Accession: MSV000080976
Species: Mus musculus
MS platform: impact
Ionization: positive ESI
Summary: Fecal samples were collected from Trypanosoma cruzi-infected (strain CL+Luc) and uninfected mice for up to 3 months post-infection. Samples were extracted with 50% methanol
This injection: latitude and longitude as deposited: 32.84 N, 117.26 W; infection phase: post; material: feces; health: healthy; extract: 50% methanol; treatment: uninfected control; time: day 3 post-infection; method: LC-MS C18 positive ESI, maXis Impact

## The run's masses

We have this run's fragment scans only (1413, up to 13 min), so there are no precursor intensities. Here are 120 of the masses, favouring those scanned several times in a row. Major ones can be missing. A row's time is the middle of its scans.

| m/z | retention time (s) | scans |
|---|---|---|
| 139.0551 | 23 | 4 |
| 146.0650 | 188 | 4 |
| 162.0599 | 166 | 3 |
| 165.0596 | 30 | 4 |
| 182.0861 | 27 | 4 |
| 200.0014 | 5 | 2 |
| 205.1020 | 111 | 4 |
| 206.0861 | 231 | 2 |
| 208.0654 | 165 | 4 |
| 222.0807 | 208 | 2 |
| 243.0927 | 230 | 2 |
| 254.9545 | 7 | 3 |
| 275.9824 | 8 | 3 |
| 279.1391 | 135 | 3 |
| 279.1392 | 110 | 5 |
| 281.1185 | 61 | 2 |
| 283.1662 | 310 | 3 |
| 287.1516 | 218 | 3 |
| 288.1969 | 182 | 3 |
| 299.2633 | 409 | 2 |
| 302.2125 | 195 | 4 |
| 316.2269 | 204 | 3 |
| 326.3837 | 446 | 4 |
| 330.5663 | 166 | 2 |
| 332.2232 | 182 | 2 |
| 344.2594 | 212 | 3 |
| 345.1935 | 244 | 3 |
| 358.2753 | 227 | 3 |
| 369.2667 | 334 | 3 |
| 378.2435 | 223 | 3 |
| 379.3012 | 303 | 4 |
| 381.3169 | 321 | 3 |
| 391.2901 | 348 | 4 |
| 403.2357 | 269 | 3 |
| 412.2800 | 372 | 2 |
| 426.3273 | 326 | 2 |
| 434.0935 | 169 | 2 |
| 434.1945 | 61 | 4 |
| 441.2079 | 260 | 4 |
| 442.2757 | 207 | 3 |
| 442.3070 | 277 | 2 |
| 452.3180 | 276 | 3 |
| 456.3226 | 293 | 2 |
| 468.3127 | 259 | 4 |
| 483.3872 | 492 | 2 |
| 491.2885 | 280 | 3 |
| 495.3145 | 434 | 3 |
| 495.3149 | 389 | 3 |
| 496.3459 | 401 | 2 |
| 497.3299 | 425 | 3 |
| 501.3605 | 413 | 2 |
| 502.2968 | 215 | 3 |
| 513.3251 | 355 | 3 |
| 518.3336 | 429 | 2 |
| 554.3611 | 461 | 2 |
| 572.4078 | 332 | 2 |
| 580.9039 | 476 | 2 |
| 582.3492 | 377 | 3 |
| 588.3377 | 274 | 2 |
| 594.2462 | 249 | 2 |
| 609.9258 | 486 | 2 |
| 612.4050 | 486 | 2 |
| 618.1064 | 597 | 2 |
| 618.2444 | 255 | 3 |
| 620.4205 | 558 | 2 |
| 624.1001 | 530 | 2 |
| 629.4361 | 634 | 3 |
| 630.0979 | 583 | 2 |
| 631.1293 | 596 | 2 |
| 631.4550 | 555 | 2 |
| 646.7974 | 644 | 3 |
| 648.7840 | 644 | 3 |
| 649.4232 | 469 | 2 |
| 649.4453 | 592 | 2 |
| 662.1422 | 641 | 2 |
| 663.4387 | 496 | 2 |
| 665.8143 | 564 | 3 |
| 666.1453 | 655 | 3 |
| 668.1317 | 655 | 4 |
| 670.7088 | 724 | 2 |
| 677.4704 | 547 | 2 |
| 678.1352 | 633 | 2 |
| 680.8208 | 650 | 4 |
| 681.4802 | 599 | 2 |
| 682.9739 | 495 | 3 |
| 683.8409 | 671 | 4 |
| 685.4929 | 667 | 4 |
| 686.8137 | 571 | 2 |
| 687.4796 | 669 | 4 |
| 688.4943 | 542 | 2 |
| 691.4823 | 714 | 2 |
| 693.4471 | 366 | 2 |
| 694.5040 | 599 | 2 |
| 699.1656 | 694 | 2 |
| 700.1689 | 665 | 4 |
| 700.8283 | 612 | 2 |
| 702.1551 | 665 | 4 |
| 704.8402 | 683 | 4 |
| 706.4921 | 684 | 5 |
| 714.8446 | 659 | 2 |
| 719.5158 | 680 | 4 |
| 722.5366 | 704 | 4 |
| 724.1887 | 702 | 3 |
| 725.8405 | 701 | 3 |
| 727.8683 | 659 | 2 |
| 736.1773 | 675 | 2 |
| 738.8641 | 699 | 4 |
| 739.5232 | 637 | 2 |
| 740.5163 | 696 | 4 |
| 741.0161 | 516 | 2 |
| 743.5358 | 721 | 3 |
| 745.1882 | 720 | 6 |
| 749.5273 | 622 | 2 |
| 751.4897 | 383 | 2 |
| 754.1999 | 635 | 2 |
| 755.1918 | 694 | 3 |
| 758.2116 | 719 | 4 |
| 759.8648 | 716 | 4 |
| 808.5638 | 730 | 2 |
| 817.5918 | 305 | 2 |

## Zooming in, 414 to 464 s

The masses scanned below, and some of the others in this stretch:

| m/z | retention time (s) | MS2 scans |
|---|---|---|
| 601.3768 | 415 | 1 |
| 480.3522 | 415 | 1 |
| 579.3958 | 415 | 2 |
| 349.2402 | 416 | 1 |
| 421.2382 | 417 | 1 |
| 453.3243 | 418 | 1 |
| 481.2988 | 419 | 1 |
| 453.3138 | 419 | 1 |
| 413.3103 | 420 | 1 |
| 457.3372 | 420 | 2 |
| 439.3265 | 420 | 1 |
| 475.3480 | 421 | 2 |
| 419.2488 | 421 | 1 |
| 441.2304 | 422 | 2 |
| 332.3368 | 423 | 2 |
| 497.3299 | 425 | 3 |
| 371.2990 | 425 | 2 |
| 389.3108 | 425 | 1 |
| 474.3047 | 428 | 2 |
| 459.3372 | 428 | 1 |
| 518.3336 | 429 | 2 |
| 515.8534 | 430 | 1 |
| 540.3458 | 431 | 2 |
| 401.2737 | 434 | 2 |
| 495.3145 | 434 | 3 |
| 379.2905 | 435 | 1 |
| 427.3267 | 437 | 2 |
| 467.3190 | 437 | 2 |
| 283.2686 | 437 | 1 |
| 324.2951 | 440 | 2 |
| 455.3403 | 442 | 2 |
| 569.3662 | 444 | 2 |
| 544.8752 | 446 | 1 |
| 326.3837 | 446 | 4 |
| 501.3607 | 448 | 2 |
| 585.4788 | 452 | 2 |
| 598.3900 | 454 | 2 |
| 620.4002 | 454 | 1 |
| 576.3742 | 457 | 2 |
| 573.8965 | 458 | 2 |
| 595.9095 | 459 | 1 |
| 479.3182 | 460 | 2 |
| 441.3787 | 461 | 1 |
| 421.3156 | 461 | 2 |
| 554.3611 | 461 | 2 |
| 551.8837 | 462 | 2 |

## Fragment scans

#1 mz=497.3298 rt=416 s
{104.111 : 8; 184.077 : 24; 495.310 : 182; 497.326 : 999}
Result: Ion formula probably C29H46NaO5+. This scan alone may not settle the call.

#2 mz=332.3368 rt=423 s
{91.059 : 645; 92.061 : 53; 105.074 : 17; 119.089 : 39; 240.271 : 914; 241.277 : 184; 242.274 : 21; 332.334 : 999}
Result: [M]+ of C23H42N; a weak lead is Benzyl-dimethyl-tetradecylammonium, CCCCCCCCCCCCCC[N+](C)(C)Cc1ccccc1 or something close to it.
Ranked candidates: Benzyl-dimethyl-tetradecylammonium, CCCCCCCCCCCCCC[N+](C)(C)Cc1ccccc1 as [M]+ (0.36) | N-benzylhexadecan-1-amine, CCCCCCCCCCCCCCCCNCc1ccccc1 as [M+H]+ (0.03) | none of these (0.61)
Peak assignments: 240.271 C16H34N+ loss of C7H8 | 332.334 precursor

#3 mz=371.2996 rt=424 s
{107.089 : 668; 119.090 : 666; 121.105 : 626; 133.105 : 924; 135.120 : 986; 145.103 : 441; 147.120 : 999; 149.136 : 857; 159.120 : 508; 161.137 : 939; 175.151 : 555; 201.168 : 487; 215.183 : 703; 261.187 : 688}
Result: Ion formula probably C25H39O2+. This scan alone may not settle the call. Some main peaks are unassigned, so the spectrum may be mixed.

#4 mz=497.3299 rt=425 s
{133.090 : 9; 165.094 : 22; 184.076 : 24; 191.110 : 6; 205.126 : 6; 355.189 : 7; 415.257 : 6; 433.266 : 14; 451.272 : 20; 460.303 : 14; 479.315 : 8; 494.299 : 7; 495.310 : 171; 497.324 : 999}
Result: Ion formula probably C29H46NaO5+. This scan alone may not settle the call.

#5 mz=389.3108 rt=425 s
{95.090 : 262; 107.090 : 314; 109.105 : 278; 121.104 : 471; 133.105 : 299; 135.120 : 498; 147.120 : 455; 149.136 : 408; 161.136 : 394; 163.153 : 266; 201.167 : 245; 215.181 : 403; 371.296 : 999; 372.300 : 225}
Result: The ion is C25H41O3+. This scan alone may not settle the call. Some main peaks are unassigned, so the spectrum may be mixed.

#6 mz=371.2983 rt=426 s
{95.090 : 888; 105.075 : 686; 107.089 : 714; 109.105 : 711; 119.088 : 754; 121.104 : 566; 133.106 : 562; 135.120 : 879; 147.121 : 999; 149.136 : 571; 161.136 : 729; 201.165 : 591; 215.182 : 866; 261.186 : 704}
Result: Ion formula probably C25H39O2+. This scan alone may not settle the call.

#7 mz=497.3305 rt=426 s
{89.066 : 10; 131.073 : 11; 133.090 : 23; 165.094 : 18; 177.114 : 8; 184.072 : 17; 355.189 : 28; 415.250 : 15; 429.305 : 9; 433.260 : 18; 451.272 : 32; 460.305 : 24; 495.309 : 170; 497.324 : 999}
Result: Ion formula probably C29H46NaO5+. This scan alone may not settle the call.

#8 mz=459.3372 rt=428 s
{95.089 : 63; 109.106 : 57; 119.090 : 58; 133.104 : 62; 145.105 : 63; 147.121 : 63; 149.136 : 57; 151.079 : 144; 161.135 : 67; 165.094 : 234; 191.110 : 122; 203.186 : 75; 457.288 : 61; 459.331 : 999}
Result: Formula: undetermined. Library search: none.

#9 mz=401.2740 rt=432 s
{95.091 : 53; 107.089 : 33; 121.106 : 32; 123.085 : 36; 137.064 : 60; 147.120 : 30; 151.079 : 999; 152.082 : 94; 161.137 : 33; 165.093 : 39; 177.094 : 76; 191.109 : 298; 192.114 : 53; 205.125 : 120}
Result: Ion formula probably C25H37O4+. Some main peaks are unassigned, so the spectrum may be mixed.

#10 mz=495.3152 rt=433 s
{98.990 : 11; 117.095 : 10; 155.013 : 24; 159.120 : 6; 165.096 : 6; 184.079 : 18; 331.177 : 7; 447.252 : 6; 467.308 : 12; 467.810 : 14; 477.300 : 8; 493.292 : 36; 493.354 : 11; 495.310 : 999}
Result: Formula: undetermined. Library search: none.

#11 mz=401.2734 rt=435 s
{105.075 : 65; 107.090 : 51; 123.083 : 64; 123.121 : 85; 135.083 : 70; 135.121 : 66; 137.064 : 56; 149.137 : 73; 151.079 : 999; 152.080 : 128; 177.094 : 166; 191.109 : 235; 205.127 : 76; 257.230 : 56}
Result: Ion formula probably C25H37O4+. This scan alone may not settle the call. Some main peaks are unassigned, so the spectrum may be mixed.

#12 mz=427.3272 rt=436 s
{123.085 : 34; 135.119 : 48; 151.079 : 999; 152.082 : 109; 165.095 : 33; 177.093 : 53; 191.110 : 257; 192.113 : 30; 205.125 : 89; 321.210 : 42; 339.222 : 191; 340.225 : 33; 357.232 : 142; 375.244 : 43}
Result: Likely formula C28H42O3 ([M+H]+, ion C28H43O3+). Some main peaks are unassigned, so the spectrum may be mixed.

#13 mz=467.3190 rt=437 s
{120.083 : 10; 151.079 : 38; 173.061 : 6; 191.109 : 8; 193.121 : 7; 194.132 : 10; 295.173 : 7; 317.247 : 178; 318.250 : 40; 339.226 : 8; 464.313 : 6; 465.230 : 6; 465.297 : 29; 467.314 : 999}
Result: Ion formula probably C28H44NaO4+. This scan alone may not settle the call.
Peak assignments: 191.109 C12H15O2+ | 467.314 precursor

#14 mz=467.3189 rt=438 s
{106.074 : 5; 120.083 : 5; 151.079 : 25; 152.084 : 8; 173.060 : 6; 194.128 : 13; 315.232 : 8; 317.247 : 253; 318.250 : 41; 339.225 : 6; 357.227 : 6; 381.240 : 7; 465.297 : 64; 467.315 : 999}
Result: Ion formula probably C28H44NaO4+. This scan alone may not settle the call.

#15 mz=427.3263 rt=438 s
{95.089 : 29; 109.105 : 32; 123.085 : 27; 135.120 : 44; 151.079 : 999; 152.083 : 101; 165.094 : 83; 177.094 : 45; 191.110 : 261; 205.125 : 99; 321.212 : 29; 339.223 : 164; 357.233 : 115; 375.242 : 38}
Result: Likely formula C28H42O3 ([M+H]+, ion C28H43O3+). Some main peaks are unassigned, so the spectrum may be mixed.

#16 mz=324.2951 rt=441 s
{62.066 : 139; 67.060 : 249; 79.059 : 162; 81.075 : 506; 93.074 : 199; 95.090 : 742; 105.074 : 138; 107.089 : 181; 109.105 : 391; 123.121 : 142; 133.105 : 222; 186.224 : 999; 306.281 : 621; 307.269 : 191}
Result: Probably NAE 18:2, C20H37NO2, as [M+H]+. Some main peaks are unassigned, so the spectrum may be mixed.

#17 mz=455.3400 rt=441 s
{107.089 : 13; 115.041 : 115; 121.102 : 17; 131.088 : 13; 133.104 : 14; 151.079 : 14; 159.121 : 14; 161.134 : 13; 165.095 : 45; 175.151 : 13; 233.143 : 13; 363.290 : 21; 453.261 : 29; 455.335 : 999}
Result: Ion formula probably C24H48NaO6+.
Peak assignments: 115.041 C5H7O3+ | 121.102 C9H13+ | 161.134 C12H17+ | 455.335 precursor

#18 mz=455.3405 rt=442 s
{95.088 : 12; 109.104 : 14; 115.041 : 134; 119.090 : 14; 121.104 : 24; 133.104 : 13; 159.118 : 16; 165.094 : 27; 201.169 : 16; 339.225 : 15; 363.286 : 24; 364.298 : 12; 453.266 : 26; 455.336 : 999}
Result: Ion formula probably C24H48NaO6+.
Peak assignments: 115.041 C5H7O3+ | 159.118 C12H15+ | 363.286 C21H40NaO3+ loss of C3H8O3 | 455.336 precursor

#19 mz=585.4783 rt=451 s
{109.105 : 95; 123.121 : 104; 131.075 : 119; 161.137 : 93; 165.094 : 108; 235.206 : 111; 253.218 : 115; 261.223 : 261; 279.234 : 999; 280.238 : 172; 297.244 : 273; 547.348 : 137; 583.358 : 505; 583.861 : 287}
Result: Ion formula probably C34H65O7+.
Peak assignments: 235.206 C16H27O+ | 253.218 C16H29O2+ | 261.223 C18H29O+ | 279.234 C18H31O2+ | 297.244 C18H33O3+

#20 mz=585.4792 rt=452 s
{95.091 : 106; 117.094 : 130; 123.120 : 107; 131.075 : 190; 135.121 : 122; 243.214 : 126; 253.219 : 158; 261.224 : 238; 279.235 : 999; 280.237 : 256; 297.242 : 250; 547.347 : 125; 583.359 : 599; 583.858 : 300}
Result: Ion formula probably C34H65O7+. This scan alone may not settle the call.

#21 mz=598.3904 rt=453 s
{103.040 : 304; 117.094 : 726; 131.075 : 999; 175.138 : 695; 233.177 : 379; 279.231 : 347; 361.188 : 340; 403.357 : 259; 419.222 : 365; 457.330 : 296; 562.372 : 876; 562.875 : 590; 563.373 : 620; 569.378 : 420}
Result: Neutral losses: 2 H2O to 562.372. Formula: undetermined. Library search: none.

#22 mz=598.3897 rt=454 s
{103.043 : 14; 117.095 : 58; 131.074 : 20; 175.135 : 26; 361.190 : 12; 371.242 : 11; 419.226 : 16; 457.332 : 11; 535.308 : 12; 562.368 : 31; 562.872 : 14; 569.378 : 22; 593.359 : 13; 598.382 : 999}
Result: Neutral losses: 2 H2O to 562.368. Formula: undetermined. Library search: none.

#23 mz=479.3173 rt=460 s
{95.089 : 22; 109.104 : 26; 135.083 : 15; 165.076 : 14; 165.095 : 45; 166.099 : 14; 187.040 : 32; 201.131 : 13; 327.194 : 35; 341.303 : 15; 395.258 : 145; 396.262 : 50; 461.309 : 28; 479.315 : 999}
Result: Likely formula C29H44O4 ([M+Na]+, ion C29H44NaO4+).
Ranked candidates for C29H44O4 [M+Na]+: CC(C)=CC(O)C(O)C(C)=CCCC(C)=CCCC1(C)CCc2c(C)c(O)c(C)c(C)c2O1 (in silico) (0.08) | CC(=CCCC(C)=CCCC1(C)CCc2c(C)c(O)c(C)c(C)c2O1)CCC=C(CO)CO (0.04) | none of these (0.88)
Peak assignments: 187.040 C11H7O3+ | 327.194 C19H28NaO3+ | 461.309 C29H42NaO3+ loss of H2O | 479.315 precursor

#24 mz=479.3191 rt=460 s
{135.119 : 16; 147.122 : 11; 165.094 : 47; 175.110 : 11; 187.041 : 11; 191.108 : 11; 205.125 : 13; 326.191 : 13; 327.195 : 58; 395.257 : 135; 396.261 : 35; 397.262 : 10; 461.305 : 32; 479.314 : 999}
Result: Likely formula C29H44O4 ([M+Na]+, ion C29H44NaO4+).
Ranked candidates for C29H44O4 [M+Na]+: CC(C)=CC(O)C(O)C(C)=CCCC(C)=CCCC1(C)CCc2c(C)c(O)c(C)c(C)c2O1 (in silico) (0.08) | CC(=CCCC(C)=CCCC1(C)CCc2c(C)c(O)c(C)c(C)c2O1)CCC=C(CO)CO (0.04) | none of these (0.88)
Peak assignments: 135.119 C10H15+ | 175.110 C10H16NaO+ | 187.041 C11H7O3+ | 191.108 C12H15O2+ | 205.125 C13H17O2+ | 395.257 C24H36NaO3+ loss of C5H8O | 461.305 C29H42NaO3+ loss of H2O | 479.314 precursor

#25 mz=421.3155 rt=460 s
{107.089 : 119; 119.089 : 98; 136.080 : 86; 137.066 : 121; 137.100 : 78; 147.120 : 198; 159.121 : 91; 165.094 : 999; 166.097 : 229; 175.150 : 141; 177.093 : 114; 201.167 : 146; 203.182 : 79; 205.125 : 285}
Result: Ion formula probably C29H41O2+. This scan alone may not settle the call. Some main peaks are unassigned, so the spectrum may be mixed.

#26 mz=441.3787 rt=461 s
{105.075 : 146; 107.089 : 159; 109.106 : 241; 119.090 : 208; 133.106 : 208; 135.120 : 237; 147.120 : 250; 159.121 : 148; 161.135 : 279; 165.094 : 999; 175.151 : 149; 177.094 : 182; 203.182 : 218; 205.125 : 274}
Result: Ion formula probably C30H49O2+. Some main peaks are unassigned, so the spectrum may be mixed.

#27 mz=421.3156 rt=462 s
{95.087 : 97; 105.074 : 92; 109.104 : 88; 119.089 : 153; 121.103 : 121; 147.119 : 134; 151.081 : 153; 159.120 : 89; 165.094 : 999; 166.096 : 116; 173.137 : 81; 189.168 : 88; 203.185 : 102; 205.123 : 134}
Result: Ion formula probably C29H41O2+. This scan alone may not settle the call. Some main peaks are unassigned, so the spectrum may be mixed.

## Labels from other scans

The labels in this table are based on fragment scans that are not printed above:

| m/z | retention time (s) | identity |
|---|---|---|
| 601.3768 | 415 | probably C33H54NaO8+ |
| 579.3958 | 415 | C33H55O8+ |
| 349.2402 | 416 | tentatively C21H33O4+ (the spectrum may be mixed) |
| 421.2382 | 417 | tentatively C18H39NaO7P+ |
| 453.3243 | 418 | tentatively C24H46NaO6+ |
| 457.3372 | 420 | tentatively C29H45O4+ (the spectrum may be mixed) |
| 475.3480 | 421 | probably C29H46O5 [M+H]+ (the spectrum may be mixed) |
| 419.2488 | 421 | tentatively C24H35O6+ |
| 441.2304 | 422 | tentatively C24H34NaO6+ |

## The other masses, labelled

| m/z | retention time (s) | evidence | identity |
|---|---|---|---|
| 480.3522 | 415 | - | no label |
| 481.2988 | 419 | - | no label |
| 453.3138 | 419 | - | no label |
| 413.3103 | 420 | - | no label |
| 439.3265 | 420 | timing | probably [M+H-2H2O]+ of the molecule that gives 475.3480 (C29H46O5) |
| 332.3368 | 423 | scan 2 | tentatively Benzyl-dimethyl-tetradecylammonium or an isomer, C23H42N [M]+, usually a lab contaminant |
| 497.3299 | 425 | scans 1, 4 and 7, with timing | probably [M+Na]+ of the molecule that gives 475.3480 (C29H46O5) |
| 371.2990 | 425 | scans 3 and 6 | tentatively C25H39O2+ (the spectrum may be mixed) |
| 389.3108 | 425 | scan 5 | probably C25H41O3+ (the spectrum may be mixed) |
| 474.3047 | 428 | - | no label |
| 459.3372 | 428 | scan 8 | no label |
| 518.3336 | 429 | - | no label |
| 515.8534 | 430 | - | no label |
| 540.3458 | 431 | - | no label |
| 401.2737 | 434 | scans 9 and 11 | tentatively C25H37O4+ (the spectrum may be mixed) |
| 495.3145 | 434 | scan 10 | no label |
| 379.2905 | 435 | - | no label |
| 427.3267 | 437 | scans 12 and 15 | probably C28H42O3 [M+H]+ (the spectrum may be mixed) |
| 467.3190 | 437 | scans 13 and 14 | tentatively C28H44NaO4+ |
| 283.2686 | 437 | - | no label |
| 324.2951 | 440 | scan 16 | likely NAE 18:2, C20H37NO2 [M+H]+ (the spectrum may be mixed) |
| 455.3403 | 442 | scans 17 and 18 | tentatively C24H48NaO6+ |
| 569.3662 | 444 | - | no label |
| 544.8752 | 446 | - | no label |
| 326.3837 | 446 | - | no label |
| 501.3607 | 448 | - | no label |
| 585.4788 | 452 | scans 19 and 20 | tentatively C34H65O7+ |
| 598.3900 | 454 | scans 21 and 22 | no label |
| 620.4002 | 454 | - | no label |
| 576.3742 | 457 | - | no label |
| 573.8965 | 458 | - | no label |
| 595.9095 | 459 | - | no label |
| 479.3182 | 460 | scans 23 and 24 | probably C29H44O4 [M+Na]+ |
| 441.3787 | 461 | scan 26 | tentatively C30H49O2+ (the spectrum may be mixed) |
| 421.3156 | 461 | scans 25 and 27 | tentatively C29H41O2+ (the spectrum may be mixed) |
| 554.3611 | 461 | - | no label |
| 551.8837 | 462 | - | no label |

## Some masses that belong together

- At 421 s, 3 masses probably come from one molecule, C29H46O5: 475.3480 [M+H]+, 497.3299 [M+Na]+ and 439.3265 [M+H-2H2O]+.